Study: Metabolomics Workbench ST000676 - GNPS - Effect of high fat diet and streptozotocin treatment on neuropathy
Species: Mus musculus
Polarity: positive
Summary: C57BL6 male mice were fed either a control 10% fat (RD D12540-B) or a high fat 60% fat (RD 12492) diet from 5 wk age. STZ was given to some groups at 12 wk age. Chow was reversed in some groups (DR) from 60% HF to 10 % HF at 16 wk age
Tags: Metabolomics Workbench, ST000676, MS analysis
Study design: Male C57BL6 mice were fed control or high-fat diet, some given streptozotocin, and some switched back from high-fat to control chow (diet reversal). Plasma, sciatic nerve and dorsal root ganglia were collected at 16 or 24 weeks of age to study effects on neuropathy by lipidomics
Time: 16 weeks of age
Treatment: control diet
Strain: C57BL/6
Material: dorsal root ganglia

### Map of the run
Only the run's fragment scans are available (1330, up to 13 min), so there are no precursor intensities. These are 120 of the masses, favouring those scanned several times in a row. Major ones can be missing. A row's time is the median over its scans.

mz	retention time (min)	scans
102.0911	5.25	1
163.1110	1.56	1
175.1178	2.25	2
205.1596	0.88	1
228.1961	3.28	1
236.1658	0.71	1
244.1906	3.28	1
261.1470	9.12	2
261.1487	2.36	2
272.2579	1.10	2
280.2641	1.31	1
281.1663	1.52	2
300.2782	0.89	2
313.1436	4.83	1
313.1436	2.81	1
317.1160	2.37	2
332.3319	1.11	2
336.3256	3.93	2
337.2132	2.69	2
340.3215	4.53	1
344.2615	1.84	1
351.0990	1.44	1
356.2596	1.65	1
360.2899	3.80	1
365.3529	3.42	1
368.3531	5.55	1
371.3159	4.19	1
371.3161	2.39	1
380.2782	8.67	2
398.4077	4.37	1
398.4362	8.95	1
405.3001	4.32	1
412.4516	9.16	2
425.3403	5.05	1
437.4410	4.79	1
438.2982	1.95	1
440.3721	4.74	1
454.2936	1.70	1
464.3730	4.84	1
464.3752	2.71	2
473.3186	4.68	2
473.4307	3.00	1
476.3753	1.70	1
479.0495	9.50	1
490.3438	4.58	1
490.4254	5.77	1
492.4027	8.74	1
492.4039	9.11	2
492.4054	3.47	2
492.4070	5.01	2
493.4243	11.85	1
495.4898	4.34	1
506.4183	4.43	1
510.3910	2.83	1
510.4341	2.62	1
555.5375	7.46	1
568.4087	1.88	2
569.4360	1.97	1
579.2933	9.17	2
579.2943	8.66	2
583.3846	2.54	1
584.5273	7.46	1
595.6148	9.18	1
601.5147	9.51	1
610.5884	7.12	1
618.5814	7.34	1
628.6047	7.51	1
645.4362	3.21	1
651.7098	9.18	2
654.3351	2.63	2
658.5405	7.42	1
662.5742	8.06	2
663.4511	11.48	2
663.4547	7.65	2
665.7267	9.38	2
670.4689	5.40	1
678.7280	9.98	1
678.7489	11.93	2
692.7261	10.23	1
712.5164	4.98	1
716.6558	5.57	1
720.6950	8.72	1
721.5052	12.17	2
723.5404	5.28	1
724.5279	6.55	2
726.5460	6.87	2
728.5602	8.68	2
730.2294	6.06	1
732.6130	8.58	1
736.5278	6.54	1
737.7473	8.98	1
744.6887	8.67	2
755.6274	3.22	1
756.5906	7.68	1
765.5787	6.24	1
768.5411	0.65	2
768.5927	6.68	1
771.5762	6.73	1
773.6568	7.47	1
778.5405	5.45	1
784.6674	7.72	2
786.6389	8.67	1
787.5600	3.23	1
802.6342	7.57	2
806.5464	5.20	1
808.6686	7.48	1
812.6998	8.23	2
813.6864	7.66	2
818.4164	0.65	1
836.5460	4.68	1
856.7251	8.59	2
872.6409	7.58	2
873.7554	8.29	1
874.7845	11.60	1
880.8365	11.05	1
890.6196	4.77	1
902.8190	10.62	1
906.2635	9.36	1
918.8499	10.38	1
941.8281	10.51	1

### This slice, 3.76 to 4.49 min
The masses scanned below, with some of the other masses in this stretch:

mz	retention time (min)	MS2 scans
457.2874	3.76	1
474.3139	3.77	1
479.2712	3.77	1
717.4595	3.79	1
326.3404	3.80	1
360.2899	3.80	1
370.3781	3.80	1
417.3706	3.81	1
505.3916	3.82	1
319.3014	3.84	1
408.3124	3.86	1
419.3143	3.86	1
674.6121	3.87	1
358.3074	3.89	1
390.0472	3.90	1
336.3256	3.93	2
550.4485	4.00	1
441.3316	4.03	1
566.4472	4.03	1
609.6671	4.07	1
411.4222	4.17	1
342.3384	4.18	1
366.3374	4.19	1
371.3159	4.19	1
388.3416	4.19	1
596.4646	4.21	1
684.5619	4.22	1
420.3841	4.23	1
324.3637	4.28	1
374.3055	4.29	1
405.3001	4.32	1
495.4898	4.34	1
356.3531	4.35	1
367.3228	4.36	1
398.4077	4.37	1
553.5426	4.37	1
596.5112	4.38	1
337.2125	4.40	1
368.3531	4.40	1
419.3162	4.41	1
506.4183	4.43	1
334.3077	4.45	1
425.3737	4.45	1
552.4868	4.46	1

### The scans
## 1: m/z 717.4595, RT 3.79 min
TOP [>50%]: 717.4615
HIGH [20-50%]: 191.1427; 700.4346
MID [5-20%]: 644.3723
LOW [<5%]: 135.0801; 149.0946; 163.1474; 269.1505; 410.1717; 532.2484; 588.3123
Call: [M+NH4]+ of C42H57N3O6; best candidate, uncertain: Antioxidant TH-1790, Cc1cc(C(C)(C)C)c(O)c(C)c1Cn1c(=O)n(Cc2c(C)cc(C(C)(C)C)c(O)c2C)c(=O)n(Cc2c(C)cc(C(C)(C)C)c(O)c2C)c1=O. Class: Benzene and substituted derivatives.
Structure candidates for C42H57N3O6 [M+NH4]+, most likely first:
- 0.65 Antioxidant TH-1790, Cc1cc(C(C)(C)C)c(O)c(C)c1Cn1c(=O)n(Cc2c(C)cc(C(C)(C)C)c(O)c2C)c(=O)n(Cc2c(C)cc(C(C)(C)C)c(O)c2C)c1=O
- 0.35 something else
Assigned peaks:
- 135.0801: C9H11O+
- 191.1427: C13H19O+
- 644.3723: C38H50N3O6+ (C4H11N lost)
- 700.4346: C42H58N3O6+ (NH3 lost)
- 717.4615: precursor

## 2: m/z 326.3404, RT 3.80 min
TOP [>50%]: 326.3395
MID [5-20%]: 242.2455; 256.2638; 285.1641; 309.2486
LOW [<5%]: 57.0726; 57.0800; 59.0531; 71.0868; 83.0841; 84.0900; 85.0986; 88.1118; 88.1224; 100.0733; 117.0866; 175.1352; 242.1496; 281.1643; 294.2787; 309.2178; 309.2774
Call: Best ion formula, uncertain: C21H44NO+. A better scan would help confirm this.

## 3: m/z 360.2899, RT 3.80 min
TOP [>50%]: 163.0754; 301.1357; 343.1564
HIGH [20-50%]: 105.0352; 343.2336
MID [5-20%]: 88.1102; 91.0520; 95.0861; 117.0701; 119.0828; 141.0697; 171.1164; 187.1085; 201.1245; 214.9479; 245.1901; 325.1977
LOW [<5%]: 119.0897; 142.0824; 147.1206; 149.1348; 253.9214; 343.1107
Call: Best ion formula, uncertain: C23H38NO2+. A better scan would help confirm this.

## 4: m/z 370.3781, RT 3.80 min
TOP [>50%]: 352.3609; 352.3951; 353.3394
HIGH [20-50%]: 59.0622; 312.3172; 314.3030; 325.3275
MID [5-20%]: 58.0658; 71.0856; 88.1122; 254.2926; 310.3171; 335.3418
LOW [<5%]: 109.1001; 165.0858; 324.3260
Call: Low-mass fragments fit 88.1122 C5H14N+, 71.0856 C5H11+, 58.0658 C3H8N+. Formula: undetermined. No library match.

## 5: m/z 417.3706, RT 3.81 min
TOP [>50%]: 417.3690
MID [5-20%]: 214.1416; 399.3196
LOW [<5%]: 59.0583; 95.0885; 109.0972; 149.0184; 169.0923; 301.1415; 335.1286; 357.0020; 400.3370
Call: Best ion formula, uncertain: C26H50NaO2+. This ion alone may not settle the call.

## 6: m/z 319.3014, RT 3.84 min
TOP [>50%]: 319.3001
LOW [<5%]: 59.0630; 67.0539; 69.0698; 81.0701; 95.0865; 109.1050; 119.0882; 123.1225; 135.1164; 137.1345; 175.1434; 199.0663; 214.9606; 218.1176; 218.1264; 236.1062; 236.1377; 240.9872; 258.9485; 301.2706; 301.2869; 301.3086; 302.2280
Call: Best ion formula, uncertain: C22H39O+. This ion alone may not settle the call.

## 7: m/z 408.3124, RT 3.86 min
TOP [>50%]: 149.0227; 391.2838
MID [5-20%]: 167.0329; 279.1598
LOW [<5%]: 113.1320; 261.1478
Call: Likely formula C24H38O4 ([M+NH4]+, ion C24H42NO4+).
Assigned peaks:
- 149.0227: C8H5O3+
- 167.0329: C8H7O4+
- 279.1598: C16H23O4+
- 391.2838: C24H39O4+ (NH3 lost)

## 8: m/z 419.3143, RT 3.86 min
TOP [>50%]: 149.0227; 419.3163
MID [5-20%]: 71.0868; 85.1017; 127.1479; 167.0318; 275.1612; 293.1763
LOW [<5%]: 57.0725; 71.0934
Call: Likely formula C26H42O4 ([M+H]+, ion C26H43O4+). A better scan would help confirm this.
Structure candidates for C26H42O4 [M+H]+, most likely first:
- 0.07 Bis(3,5,5-trimethylhexyl) phthalate, CC(CCOC(=O)c1ccccc1C(=O)OCCC(C)CC(C)(C)C)CC(C)(C)C
- 0.04 bis(4,5-dimethylheptyl) benzene-1,2-dicarboxylate, CCC(C)C(C)CCCOC(=O)c1ccccc1C(=O)OCCCC(C)C(C)CC
- 0.89 something else
Assigned peaks:
- 85.1017: C6H13+
- 127.1479: C9H19+
- 149.0227: C8H5O3+
- 419.3163: precursor

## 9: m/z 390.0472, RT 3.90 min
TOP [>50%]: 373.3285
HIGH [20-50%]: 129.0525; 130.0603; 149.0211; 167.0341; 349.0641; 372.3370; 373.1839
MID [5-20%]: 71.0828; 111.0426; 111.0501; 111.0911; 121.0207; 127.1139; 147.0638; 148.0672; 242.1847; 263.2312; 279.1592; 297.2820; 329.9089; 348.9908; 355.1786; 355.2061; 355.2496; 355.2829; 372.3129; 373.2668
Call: Low-mass fragments fit 111.0911 C6H11N2+. Formula: undetermined. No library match.

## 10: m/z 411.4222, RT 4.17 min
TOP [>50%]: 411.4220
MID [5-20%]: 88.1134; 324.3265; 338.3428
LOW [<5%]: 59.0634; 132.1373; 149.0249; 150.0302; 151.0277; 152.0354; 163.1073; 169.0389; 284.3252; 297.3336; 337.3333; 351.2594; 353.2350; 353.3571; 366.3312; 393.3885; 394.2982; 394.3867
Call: Low-mass fragments fit 163.1073 C6H15N2O3+, 132.1373 C7H18NO+. Formula: undetermined. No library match.

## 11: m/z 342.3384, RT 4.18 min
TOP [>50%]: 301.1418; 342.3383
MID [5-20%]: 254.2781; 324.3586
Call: Best ion formula, uncertain: C21H44NO2+. A better scan would help confirm this.

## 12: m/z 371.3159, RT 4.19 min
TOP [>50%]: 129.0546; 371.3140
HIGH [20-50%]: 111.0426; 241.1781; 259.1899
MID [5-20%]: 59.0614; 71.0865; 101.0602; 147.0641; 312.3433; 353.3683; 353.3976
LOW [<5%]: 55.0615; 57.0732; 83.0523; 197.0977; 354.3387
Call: The ion is C22H43O4+. A better scan would help confirm this.
Assigned peaks:
- 101.0602: C5H9O2+
- 129.0546: C6H9O3+
- 147.0641: C6H11O4+
- 241.1781: C14H25O3+
- 259.1899: C14H27O4+
- 371.3140: precursor

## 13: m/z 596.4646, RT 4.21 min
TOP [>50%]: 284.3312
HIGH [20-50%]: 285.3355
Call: Formula candidates: C31H67NO7P+, score 0.13. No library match.

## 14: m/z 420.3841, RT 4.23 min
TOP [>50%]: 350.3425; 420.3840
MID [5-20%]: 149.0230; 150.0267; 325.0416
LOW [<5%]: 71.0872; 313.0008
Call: Best ion formula, uncertain: C27H50NO2+. A better scan would help confirm this.
Structure candidates for C27H46O2 [M+NH4]+, most likely first:
- 0.12 7alpha-Hydroxycholesterol, CC(C)CCCC(C)C1CCC2C3C(O)C=C4CC(O)CCC4(C)C3CCC12C
- 0.03 25-Hydroxycholesterol, CC(CCCC(C)(C)O)C1CCC2C3CC=C4CC(O)CCC4(C)C3CCC12C
- 0.85 something else
Assigned peaks:
- 350.3425: C23H44NO+ (C4H6O lost)
- 420.3840: precursor

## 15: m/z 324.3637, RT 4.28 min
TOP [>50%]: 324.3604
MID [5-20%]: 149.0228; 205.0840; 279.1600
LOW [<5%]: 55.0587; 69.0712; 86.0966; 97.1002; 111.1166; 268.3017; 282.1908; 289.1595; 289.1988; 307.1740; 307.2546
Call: Low-mass fragments fit 111.1166 C8H15+, 97.1002 C7H13+, 86.0966 C5H12N+. Formula: undetermined. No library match.

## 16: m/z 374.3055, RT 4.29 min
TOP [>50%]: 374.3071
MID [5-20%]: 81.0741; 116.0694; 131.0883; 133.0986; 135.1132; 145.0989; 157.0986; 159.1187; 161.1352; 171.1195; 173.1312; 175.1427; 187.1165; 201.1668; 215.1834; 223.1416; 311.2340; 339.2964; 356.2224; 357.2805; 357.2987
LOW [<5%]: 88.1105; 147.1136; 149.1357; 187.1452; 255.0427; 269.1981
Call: The ion is C24H40NO2+. A better scan would help confirm this.

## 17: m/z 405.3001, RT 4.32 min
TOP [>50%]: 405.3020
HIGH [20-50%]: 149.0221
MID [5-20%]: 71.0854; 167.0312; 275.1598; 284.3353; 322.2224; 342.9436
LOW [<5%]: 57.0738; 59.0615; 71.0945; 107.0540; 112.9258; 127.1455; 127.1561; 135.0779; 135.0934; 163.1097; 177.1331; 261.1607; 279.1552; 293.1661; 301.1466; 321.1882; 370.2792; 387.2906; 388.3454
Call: Likely formula C25H40O4 ([M+H]+, ion C25H41O4+).

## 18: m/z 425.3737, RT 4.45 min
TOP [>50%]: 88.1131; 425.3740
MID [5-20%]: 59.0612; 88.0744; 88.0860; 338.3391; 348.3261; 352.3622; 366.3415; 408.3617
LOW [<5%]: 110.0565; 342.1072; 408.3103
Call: Low-mass fragments fit 88.0860 C3H10N3+, 59.0612 C2H7N2+. Formula: undetermined. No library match.

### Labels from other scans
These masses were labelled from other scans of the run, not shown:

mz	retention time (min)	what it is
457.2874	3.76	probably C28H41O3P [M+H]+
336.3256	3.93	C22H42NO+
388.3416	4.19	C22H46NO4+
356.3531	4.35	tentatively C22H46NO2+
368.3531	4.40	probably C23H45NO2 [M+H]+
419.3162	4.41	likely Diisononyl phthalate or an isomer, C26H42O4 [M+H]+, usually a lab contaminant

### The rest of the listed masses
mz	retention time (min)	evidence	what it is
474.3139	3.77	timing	probably [M+NH4]+ of the molecule that gives 457.2874 (C28H41O3P)
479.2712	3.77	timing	probably [M+Na]+ of the molecule that gives 457.2874 (C28H41O3P)
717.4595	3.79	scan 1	tentatively Antioxidant TH-1790, C42H57N3O6 [M+NH4]+, usually a lab contaminant
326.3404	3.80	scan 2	tentatively C21H44NO+
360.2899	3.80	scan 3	tentatively C23H38NO2+
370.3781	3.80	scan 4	unlabelled
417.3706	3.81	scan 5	tentatively C26H50NaO2+
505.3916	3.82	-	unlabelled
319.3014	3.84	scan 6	tentatively C22H39O+
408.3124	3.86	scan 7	probably C24H38O4 [M+NH4]+
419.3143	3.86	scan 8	probably C26H42O4 [M+H]+
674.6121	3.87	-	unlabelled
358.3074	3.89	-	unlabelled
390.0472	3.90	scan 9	unlabelled
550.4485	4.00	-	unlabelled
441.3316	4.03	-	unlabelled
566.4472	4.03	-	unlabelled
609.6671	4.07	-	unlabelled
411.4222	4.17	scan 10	unlabelled
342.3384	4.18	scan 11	tentatively C21H44NO2+
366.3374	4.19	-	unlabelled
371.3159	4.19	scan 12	probably C22H43O4+
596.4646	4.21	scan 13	unlabelled
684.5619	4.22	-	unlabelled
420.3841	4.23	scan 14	tentatively C27H50NO2+
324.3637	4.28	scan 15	unlabelled
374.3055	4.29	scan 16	probably C24H40NO2+
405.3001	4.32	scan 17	probably C25H40O4 [M+H]+
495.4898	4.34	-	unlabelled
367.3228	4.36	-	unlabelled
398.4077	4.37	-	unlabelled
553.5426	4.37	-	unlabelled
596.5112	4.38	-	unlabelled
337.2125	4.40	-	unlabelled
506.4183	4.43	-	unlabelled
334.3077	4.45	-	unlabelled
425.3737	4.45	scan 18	unlabelled
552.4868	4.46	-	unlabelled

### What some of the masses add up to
- At 3.76 min, 3 masses probably come from one molecule, C28H41O3P: 457.2874 [M+H]+, 479.2712 [M+Na]+ and 474.3139 [M+NH4]+.